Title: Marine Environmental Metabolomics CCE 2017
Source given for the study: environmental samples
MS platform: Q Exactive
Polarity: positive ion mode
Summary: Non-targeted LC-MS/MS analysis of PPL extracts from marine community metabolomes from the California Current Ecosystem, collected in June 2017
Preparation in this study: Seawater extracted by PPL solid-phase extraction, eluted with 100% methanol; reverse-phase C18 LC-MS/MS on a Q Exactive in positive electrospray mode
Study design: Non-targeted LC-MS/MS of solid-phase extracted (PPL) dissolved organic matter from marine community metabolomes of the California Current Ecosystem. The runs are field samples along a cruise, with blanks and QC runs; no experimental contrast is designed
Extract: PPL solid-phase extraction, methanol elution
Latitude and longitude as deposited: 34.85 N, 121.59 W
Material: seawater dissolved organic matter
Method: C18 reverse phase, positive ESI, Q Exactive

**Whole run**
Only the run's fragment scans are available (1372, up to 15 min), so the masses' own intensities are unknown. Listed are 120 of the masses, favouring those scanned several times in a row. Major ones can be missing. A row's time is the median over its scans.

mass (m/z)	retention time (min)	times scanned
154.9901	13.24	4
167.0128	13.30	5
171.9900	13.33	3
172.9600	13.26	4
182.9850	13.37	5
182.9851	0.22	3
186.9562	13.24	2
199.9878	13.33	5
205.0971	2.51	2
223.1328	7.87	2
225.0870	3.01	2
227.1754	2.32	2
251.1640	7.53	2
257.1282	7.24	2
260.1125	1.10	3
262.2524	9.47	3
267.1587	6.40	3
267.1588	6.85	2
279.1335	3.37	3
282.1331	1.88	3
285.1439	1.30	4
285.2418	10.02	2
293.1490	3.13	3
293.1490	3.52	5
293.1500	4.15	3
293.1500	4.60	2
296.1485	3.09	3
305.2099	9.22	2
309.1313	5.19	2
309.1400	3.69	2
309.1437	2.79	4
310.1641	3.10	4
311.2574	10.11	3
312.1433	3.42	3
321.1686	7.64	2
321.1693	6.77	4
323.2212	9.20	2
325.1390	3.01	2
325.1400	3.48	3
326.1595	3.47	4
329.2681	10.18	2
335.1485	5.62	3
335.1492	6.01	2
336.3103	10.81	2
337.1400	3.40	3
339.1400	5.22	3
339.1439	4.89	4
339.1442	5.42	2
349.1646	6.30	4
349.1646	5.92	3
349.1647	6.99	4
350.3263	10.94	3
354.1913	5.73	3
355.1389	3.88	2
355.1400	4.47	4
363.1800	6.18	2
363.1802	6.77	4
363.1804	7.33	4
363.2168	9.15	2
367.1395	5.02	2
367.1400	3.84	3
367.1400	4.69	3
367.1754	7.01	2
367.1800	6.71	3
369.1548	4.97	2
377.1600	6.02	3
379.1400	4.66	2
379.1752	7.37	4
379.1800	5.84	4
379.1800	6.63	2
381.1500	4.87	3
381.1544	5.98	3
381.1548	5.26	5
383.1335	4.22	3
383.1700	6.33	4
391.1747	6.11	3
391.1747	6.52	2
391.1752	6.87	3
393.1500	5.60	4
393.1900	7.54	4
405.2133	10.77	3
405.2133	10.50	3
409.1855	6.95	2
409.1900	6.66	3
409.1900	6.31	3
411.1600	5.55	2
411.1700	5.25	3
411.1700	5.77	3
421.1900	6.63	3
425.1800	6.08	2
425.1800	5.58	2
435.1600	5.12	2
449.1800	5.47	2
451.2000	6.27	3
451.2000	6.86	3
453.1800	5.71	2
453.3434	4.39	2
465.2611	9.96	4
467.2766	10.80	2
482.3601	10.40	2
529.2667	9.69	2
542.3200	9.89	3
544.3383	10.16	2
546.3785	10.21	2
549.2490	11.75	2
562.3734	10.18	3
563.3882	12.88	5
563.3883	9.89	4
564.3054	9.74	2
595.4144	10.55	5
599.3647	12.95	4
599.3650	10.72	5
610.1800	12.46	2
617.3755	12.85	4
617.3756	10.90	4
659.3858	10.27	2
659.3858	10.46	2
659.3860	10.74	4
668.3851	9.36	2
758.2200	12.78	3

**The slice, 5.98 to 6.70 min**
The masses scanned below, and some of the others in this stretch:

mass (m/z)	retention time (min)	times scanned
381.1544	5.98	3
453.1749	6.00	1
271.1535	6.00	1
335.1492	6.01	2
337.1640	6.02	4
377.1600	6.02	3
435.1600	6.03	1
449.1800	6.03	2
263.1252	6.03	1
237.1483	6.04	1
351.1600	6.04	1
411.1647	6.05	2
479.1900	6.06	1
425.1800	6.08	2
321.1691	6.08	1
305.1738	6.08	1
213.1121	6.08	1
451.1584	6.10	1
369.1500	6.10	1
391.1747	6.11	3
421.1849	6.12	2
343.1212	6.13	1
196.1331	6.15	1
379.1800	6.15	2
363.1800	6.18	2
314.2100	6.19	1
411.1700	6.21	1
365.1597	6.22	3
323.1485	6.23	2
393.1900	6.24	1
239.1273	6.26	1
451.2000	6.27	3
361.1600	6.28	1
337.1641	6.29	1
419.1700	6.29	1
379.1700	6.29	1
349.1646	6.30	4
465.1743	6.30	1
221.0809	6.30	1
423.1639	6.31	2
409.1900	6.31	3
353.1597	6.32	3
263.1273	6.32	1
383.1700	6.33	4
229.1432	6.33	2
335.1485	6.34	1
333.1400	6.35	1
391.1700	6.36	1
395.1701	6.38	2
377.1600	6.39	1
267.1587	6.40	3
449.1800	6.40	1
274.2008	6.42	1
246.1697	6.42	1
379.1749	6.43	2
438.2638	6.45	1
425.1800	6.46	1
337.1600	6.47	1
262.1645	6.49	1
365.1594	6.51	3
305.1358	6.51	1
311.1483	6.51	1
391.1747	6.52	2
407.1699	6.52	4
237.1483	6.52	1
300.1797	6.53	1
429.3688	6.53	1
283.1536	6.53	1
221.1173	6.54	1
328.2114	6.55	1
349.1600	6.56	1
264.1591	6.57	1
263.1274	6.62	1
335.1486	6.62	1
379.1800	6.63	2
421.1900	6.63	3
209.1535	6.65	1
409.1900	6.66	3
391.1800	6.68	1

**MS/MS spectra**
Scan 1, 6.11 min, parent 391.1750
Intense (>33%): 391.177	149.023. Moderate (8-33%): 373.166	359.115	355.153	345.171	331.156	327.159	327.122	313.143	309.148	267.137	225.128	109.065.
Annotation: The ion is C21H27O7+.
Fragment ions:
109.065 C7H9O+
149.023 C8H5O3+
225.128 C16H17O+
267.137 C18H19O2+
309.148 C20H21O3+
313.143 C19H21O4+
327.122 C19H19O5+
327.159 C20H23O4+
345.171 C20H25O5+
355.153 C21H23O5+
373.166 C21H25O6+
391.177 C21H27O7+ (precursor)

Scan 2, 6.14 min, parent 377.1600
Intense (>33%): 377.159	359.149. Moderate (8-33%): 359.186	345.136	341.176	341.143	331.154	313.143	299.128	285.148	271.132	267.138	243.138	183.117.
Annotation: The ion is C20H25O7+.
Fragment ions:
183.117 C14H15+
243.138 C16H19O2+
267.138 C18H19O2+
271.132 C17H19O3+
285.148 C18H21O3+
299.128 C18H19O4+
313.143 C19H21O4+
331.154 C19H23O5+
359.149 C20H23O6+
377.159 C20H25O7+ (precursor)

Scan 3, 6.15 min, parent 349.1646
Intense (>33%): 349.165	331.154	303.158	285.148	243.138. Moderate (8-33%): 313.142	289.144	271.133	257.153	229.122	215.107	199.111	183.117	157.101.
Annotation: C19H25O6+; most likely C19H24O6 as [M+H]+. No structure assigned.
Fragment ions:
183.117 C14H15+
199.111 C14H15O+
215.107 C14H15O2+
229.122 C15H17O2+
243.138 C16H19O2+
257.153 C17H21O2+
271.133 C17H19O3+
285.148 C18H21O3+
289.144 C17H21O4+
303.158 C18H23O4+
313.142 C19H21O4+
331.154 C19H23O5+
349.165 C19H25O6+ (precursor)

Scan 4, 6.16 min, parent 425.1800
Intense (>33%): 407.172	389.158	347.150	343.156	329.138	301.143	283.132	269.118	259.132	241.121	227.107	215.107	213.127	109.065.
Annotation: C21H29O9+; most likely C21H28O9 as [M+H]+. No structure assigned.
Fragment ions:
109.065 C7H9O+
213.127 C15H17O+
215.107 C14H15O2+
227.107 C15H15O2+
259.132 C16H19O3+
283.132 C18H19O3+
301.143 C18H21O4+
329.138 C19H21O5+
347.150 C19H23O6+

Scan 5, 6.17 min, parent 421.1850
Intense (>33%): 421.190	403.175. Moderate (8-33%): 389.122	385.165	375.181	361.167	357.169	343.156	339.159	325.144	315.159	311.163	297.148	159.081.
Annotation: C22H29O8+; most likely C22H28O8 as [M+H]+. No structure assigned.
Fragment ions:
159.081 C11H11O+
297.148 C19H21O3+
311.163 C20H23O3+
315.159 C19H23O4+
325.144 C20H21O4+
339.159 C21H23O4+
343.156 C20H23O5+
357.169 C21H25O5+
375.181 C21H27O6+
385.165 C22H25O6+
403.175 C22H27O7+
421.190 C22H29O8+ (precursor)

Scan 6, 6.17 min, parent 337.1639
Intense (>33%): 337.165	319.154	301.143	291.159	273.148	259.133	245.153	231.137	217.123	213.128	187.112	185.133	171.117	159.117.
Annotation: C18H25O6+; most likely C18H24O6 as [M+H]+. No structure assigned.
Fragment ions:
159.117 C12H15+
171.117 C13H15+
185.133 C14H17+
187.112 C13H15O+
213.128 C15H17O+
217.123 C14H17O2+
245.153 C16H21O2+
259.133 C16H19O3+
273.148 C17H21O3+
291.159 C17H23O4+
301.143 C18H21O4+
319.154 C18H23O5+
337.165 C18H25O6+ (precursor)

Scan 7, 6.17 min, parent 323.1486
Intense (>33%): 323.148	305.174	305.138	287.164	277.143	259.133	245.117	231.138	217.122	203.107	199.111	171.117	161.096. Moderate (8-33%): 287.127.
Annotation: C17H23O6+; most likely C17H22O6 as [M+H]+. No structure assigned.
Fragment ions:
161.096 C11H13O+
171.117 C13H15+
199.111 C14H15O+
203.107 C13H15O2+
217.122 C14H17O2+
231.138 C15H19O2+
245.117 C15H17O3+
259.133 C16H19O3+
277.143 C16H21O4+
287.127 C17H19O4+
305.138 C17H21O5+
323.148 C17H23O6+ (precursor)

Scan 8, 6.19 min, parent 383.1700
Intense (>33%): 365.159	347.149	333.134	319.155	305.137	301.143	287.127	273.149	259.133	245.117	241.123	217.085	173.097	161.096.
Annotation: C19H27O8+; most likely C19H26O8 as [M+H]+. No structure assigned.
Fragment ions:
161.096 C11H13O+
173.097 C12H13O+
217.085 C13H13O3+
241.123 C16H17O2+
245.117 C15H17O3+
259.133 C16H19O3+
273.149 C17H21O3+
287.127 C17H19O4+
301.143 C18H21O4+
305.137 C17H21O5+
319.155 C18H23O5+
333.134 C18H21O6+
347.149 C19H23O6+
365.159 C19H25O7+

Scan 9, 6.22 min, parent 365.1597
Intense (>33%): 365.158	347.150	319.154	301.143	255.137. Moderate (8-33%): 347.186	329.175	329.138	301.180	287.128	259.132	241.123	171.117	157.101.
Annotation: The ion is C19H25O7+.
Fragment ions:
171.117 C13H15+
241.123 C16H17O2+
255.137 C17H19O2+
259.132 C16H19O3+
287.128 C17H19O4+
301.143 C18H21O4+
319.154 C18H23O5+
329.138 C19H21O5+
347.150 C19H23O6+
365.158 C19H25O7+ (precursor)

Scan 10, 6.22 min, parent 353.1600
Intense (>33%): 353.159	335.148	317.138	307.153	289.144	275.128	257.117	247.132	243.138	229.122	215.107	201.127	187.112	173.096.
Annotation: C18H25O7+; most likely C18H24O7 as [M+H]+. No structure assigned.
Fragment ions:
173.096 C12H13O+
187.112 C13H15O+
201.127 C14H17O+
215.107 C14H15O2+
229.122 C15H17O2+
243.138 C16H19O2+
257.117 C16H17O3+
275.128 C16H19O4+
289.144 C17H21O4+
307.153 C17H23O5+
317.138 C18H21O5+
335.148 C18H23O6+
353.159 C18H25O7+ (precursor)

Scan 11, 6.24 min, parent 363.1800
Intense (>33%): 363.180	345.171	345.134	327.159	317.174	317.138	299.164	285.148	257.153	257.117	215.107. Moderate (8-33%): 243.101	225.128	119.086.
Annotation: C20H27O6+; most likely C20H26O6 as [M+H]+. No structure assigned.
Fragment ions:
119.086 C9H11+
215.107 C14H15O2+
225.128 C16H17O+
243.101 C15H15O3+
257.117 C16H17O3+
257.153 C17H21O2+
285.148 C18H21O3+
299.164 C19H23O3+
317.138 C18H21O5+
317.174 C19H25O4+
327.159 C20H23O4+
345.171 C20H25O5+
363.180 C20H27O6+ (precursor)

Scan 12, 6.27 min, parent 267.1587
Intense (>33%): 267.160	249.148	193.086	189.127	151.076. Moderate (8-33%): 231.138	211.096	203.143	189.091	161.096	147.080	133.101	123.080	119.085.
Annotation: C15H23O4+; most likely C15H22O4 as [M+H]+. No structure assigned.
Fragment ions:
119.085 C9H11+
123.080 C8H11O+
133.101 C10H13+
147.080 C10H11O+
151.076 C9H11O2+
161.096 C11H13O+
189.091 C12H13O2+
189.127 C13H17O+
193.086 C11H13O3+
203.143 C14H19O+
211.096 C11H15O4+
231.138 C15H19O2+
249.148 C15H21O3+
267.160 C15H23O4+ (precursor)

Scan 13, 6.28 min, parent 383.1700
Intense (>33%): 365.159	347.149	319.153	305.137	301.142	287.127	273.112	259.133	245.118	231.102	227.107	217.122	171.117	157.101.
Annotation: The ion is C19H27O8+.
Fragment ions:
171.117 C13H15+
217.122 C14H17O2+
231.102 C14H15O3+
245.118 C15H17O3+
259.133 C16H19O3+
273.112 C16H17O4+
287.127 C17H19O4+
301.142 C18H21O4+
305.137 C17H21O5+
319.153 C18H23O5+
347.149 C19H23O6+
365.159 C19H25O7+

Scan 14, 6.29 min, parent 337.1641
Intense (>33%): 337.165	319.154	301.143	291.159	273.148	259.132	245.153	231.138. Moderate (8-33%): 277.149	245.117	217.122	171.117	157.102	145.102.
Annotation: The ion is C18H25O6+.
Fragment ions:
171.117 C13H15+
217.122 C14H17O2+
231.138 C15H19O2+
245.117 C15H17O3+
245.153 C16H21O2+
259.132 C16H19O3+
273.148 C17H21O3+
291.159 C17H23O4+
301.143 C18H21O4+
319.154 C18H23O5+
337.165 C18H25O6+ (precursor)

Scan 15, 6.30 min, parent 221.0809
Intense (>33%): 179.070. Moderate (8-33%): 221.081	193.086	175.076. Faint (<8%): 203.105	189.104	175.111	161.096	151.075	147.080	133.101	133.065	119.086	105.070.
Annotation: The ion is C12H13O4+.
Fragment ions:
105.070 C8H9+
119.086 C9H11+
133.101 C10H13+
147.080 C10H11O+
151.075 C9H11O2+
175.076 C11H11O2+
179.070 C10H11O3+
193.086 C11H13O3+
221.081 C12H13O4+ (precursor)

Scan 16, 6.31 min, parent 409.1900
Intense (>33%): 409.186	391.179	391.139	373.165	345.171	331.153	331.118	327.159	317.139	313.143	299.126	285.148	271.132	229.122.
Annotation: Likely calcium adduct ion: CaC17H36NO5Cl+.

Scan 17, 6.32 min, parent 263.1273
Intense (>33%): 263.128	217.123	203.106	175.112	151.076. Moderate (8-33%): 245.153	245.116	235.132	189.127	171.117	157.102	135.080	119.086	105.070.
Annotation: The ion is C15H19O4+.
Fragment ions:
105.070 C8H9+
119.086 C9H11+
135.080 C9H11O+
151.076 C9H11O2+
171.117 C13H15+
175.112 C12H15O+
189.127 C13H17O+
203.106 C13H15O2+
217.123 C14H17O2+
263.128 C15H19O4+ (precursor)

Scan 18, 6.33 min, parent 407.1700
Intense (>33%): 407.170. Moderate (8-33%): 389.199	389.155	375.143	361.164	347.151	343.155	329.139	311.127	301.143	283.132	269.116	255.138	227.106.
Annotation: C21H27O8+; most likely C21H26O8 as [M+H]+. No structure assigned.
Fragment ions:
227.106 C15H15O2+
255.138 C17H19O2+
269.116 C17H17O3+
283.132 C18H19O3+
301.143 C18H21O4+
311.127 C19H19O4+
329.139 C19H21O5+
343.155 C20H23O5+
361.164 C20H25O6+
375.143 C20H23O7+
407.170 C21H27O8+ (precursor)

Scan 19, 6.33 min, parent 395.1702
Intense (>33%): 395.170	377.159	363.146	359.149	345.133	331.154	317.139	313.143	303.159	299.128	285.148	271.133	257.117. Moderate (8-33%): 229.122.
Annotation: C20H27O8+; most likely C20H26O8 as [M+H]+. No structure assigned.
Fragment ions:
229.122 C15H17O2+
257.117 C16H17O3+
271.133 C17H19O3+
285.148 C18H21O3+
299.128 C18H19O4+
303.159 C18H23O4+
313.143 C19H21O4+
317.139 C18H21O5+
331.154 C19H23O5+
345.133 C19H21O6+
359.149 C20H23O6+
377.159 C20H25O7+
395.170 C20H27O8+ (precursor)

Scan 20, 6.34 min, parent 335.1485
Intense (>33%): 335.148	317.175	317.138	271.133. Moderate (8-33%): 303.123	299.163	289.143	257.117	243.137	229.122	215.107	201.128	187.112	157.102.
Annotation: The ion is C18H23O6+.
Fragment ions:
187.112 C13H15O+
201.128 C14H17O+
215.107 C14H15O2+
229.122 C15H17O2+
243.137 C16H19O2+
257.117 C16H17O3+
271.133 C17H19O3+
289.143 C17H21O4+
303.123 C17H19O5+
317.138 C18H21O5+
335.148 C18H23O6+ (precursor)

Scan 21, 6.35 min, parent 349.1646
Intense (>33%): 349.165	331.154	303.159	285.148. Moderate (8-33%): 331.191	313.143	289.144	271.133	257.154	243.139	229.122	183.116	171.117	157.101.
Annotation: The ion is C19H25O6+.
Fragment ions:
171.117 C13H15+
183.116 C14H15+
229.122 C15H17O2+
243.139 C16H19O2+
257.154 C17H21O2+
271.133 C17H19O3+
285.148 C18H21O3+
289.144 C17H21O4+
303.159 C18H23O4+
313.143 C19H21O4+
331.154 C19H23O5+
349.165 C19H25O6+ (precursor)

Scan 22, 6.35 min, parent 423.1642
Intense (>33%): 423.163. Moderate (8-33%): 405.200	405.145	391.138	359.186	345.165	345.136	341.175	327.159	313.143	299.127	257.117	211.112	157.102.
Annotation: Tentative composition C21H27O9+.
Fragment ions:
211.112 C15H15O+
257.117 C16H17O3+
299.127 C18H19O4+
313.143 C19H21O4+
327.159 C20H23O4+
391.138 C20H23O8+
423.163 C21H27O9+ (precursor)

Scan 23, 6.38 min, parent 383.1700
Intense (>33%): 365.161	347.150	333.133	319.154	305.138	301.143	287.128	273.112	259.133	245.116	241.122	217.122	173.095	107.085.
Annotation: The ion is C19H27O8+.
Fragment ions:
107.085 C8H11+
173.095 C12H13O+
217.122 C14H17O2+
241.122 C16H17O2+
259.133 C16H19O3+
273.112 C16H17O4+
287.128 C17H19O4+
301.143 C18H21O4+
305.138 C17H21O5+
319.154 C18H23O5+
333.133 C18H21O6+
347.150 C19H23O6+
365.161 C19H25O7+

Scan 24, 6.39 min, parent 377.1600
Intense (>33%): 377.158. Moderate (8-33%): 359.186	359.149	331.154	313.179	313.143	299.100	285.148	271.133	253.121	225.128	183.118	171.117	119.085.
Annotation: The ion is C20H25O7+.
Fragment ions:
119.085 C9H11+
171.117 C13H15+
183.118 C14H15+
225.128 C16H17O+
271.133 C17H19O3+
285.148 C18H21O3+
313.143 C19H21O4+
331.154 C19H23O5+
359.149 C20H23O6+
377.158 C20H25O7+ (precursor)

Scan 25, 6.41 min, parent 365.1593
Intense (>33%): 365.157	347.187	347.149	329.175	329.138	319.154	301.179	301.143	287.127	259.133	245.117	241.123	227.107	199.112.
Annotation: The ion is C19H25O7+.
Fragment ions:
199.112 C14H15O+
227.107 C15H15O2+
245.117 C15H17O3+
259.133 C16H19O3+
287.127 C17H19O4+
301.143 C18H21O4+
319.154 C18H23O5+
329.138 C19H21O5+
347.149 C19H23O6+
365.157 C19H25O7+ (precursor)

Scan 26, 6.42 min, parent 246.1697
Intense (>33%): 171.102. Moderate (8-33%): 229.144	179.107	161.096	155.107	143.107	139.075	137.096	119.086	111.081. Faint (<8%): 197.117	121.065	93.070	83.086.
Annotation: The ion is C12H24NO4+.
Fragment ions:
83.086 C6H11+
93.070 C7H9+
111.081 C7H11O+
119.086 C9H11+
121.065 C8H9O+
137.096 C9H13O+
143.107 C8H15O2+
155.107 C9H15O2+
161.096 C11H13O+
171.102 C9H15O3+
179.107 C11H15O2+
197.117 C11H17O3+
229.144 C12H21O4+

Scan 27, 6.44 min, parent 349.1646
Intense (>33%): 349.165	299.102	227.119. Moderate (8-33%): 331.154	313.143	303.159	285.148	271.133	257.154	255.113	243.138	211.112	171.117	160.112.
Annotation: The ion is C19H25O6+.

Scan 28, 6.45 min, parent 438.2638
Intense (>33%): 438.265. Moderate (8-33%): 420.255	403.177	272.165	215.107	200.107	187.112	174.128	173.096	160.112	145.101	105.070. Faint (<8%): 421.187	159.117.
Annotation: Tentative composition C27H36NO4+.
Fragment ions:
105.070 C8H9+
159.117 C12H15+
160.112 C11H14N+
173.096 C12H13O+
174.128 C12H16N+
187.112 C13H15O+
200.107 C13H14NO+
215.107 C14H15O2+
272.165 C17H22NO2+
420.255 C27H34NO3+
438.265 C27H36NO4+ (precursor)

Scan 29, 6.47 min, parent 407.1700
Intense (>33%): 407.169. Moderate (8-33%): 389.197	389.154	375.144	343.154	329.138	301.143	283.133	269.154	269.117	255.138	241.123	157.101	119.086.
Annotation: C21H27O8+; most likely C21H26O8 as [M+H]+. No structure assigned.
Fragment ions:
119.086 C9H11+
241.123 C16H17O2+
255.138 C17H19O2+
269.117 C17H17O3+
269.154 C18H21O2+
283.133 C18H19O3+
301.143 C18H21O4+
329.138 C19H21O5+
343.154 C20H23O5+
375.144 C20H23O7+
407.169 C21H27O8+ (precursor)

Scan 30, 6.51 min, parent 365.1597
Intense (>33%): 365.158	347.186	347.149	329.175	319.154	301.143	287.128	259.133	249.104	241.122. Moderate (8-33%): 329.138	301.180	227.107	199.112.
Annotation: C19H25O7+; most likely C19H24O7 as [M+H]+. No structure assigned.
Fragment ions:
199.112 C14H15O+
227.107 C15H15O2+
241.122 C16H17O2+
259.133 C16H19O3+
287.128 C17H19O4+
301.143 C18H21O4+
319.154 C18H23O5+
329.138 C19H21O5+
347.149 C19H23O6+
365.158 C19H25O7+ (precursor)

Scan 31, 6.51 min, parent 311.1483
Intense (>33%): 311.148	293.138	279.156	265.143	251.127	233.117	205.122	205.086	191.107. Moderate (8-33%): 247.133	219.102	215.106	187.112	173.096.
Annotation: The ion is C16H23O6+.
Fragment ions:
173.096 C12H13O+
187.112 C13H15O+
191.107 C12H15O2+
205.086 C12H13O3+
205.122 C13H17O2+
215.106 C14H15O2+
219.102 C13H15O3+
233.117 C14H17O3+
247.133 C15H19O3+
251.127 C14H19O4+
265.143 C15H21O4+
293.138 C16H21O5+
311.148 C16H23O6+ (precursor)

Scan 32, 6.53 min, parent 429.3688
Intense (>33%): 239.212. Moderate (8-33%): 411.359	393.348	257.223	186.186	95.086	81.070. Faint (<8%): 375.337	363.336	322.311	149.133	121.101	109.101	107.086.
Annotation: The ion is C24H49N2O4+.
Fragment ions:
81.070 C6H9+
95.086 C7H11+
109.101 C8H13+
186.186 C11H24NO+
239.212 C14H27N2O+
257.223 C14H29N2O2+
375.337 C24H43N2O+
393.348 C24H45N2O2+
411.359 C24H47N2O3+

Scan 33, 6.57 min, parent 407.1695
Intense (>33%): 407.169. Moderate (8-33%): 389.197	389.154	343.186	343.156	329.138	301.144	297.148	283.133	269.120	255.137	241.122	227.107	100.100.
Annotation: C21H27O8+; most likely C21H26O8 as [M+H]+. No structure assigned.
Fragment ions:
227.107 C15H15O2+
241.122 C16H17O2+
255.137 C17H19O2+
283.133 C18H19O3+
297.148 C19H21O3+
301.144 C18H21O4+
329.138 C19H21O5+
407.169 C21H27O8+ (precursor)

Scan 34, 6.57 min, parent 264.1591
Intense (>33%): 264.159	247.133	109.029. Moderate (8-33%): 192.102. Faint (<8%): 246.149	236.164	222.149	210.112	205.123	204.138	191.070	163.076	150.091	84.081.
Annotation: The ion is C15H22NO3+.
Fragment ions:
109.029 C6H5O2+
163.076 C10H11O2+
192.102 C11H14NO2+
222.149 C13H20NO2+
247.133 C15H19O3+
264.159 C15H22NO3+ (precursor)

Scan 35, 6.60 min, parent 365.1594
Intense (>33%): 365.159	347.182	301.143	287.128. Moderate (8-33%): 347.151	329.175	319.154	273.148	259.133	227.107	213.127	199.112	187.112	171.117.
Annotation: C19H25O7+; most likely C19H24O7 as [M+H]+. No structure assigned.
Fragment ions:
171.117 C13H15+
187.112 C13H15O+
199.112 C14H15O+
213.127 C15H17O+
227.107 C15H15O2+
259.133 C16H19O3+
273.148 C17H21O3+
287.128 C17H19O4+
301.143 C18H21O4+
319.154 C18H23O5+
365.159 C19H25O7+ (precursor)

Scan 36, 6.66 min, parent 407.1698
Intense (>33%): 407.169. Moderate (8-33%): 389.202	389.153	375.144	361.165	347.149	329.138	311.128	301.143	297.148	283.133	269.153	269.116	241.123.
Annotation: C21H27O8+; most likely C21H26O8 as [M+H]+. No structure assigned.
Fragment ions:
241.123 C16H17O2+
269.116 C17H17O3+
269.153 C18H21O2+
283.133 C18H19O3+
297.148 C19H21O3+
301.143 C18H21O4+
311.128 C19H19O4+
329.138 C19H21O5+
347.149 C19H23O6+
361.165 C20H25O6+
375.144 C20H23O7+
407.169 C21H27O8+ (precursor)

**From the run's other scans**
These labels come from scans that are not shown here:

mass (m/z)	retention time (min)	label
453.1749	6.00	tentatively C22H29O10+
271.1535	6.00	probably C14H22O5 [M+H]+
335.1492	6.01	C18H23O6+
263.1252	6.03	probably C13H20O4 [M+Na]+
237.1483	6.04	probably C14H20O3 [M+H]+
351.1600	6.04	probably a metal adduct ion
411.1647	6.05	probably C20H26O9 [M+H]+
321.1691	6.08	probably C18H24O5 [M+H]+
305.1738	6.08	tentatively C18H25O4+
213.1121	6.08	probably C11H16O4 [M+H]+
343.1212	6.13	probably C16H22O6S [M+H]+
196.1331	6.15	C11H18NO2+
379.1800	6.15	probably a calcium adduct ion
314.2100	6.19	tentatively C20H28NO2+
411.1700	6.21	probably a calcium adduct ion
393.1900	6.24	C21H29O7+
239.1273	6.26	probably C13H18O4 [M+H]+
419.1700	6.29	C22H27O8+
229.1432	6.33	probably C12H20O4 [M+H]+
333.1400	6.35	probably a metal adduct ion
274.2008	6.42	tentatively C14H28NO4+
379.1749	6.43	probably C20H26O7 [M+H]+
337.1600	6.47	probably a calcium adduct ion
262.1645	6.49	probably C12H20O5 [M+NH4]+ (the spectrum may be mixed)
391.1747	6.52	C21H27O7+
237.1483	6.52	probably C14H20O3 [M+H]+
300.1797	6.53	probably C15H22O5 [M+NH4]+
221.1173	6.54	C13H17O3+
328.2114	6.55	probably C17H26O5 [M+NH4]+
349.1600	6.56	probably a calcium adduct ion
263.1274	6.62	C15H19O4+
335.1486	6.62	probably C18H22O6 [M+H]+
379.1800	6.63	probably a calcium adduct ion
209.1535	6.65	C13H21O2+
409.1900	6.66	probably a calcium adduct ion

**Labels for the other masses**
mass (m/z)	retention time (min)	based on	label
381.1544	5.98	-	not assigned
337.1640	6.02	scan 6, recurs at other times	probably C18H24O6 [M+H]+ (perhaps background, or a peak's tail)
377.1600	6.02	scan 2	C20H25O7+
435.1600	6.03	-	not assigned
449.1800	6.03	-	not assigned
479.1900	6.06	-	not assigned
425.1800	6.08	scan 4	probably C21H28O9 [M+H]+
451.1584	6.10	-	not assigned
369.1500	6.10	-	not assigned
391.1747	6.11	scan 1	C21H27O7+
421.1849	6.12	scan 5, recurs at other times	probably C22H28O8 [M+H]+ (perhaps background, or a peak's tail)
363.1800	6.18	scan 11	probably C20H26O6 [M+H]+
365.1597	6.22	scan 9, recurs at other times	C19H25O7+ (perhaps background, or a peak's tail)
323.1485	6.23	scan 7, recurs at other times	probably C17H22O6 [M+H]+ (perhaps background, or a peak's tail)
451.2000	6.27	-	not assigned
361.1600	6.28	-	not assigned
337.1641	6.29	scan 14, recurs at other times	C18H25O6+ (perhaps background, or a peak's tail)
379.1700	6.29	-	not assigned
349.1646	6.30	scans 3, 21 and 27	probably C19H24O6 [M+H]+
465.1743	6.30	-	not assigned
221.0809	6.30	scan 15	C12H13O4+
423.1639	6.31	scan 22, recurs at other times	tentatively C21H27O9+ (perhaps background, or a peak's tail)
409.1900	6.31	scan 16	probably a calcium adduct ion
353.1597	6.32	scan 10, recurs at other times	probably C18H24O7 [M+H]+ (perhaps background, or a peak's tail)
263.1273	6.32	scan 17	C15H19O4+
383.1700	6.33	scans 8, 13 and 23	probably C19H26O8 [M+H]+
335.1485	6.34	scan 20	C18H23O6+
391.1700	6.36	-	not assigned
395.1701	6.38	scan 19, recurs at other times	probably C20H26O8 [M+H]+ (perhaps background, or a peak's tail)
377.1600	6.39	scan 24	C20H25O7+
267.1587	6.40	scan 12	probably C15H22O4 [M+H]+
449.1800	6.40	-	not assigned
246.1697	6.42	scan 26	C12H24NO4+
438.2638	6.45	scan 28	tentatively C27H36NO4+
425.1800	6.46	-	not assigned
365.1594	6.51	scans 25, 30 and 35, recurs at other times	probably C19H24O7 [M+H]+ (perhaps background, or a peak's tail)
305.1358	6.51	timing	probably [M+Na]+ of the molecule that gives 300.1797 (C15H22O5)
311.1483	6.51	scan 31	C16H23O6+
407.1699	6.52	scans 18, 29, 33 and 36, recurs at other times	probably C21H26O8 [M+H]+ (perhaps background, or a peak's tail)
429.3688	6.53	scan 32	C24H49N2O4+
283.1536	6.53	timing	probably [M+H]+ of the molecule that gives 300.1797 (C15H22O5)
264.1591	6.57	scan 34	C15H22NO3+
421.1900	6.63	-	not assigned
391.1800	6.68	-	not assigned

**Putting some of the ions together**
- At 6.53 min, 3 masses probably come from one molecule, C15H22O5: 300.1797 [M+NH4]+, 283.1536 [M+H]+ and 305.1358 [M+Na]+.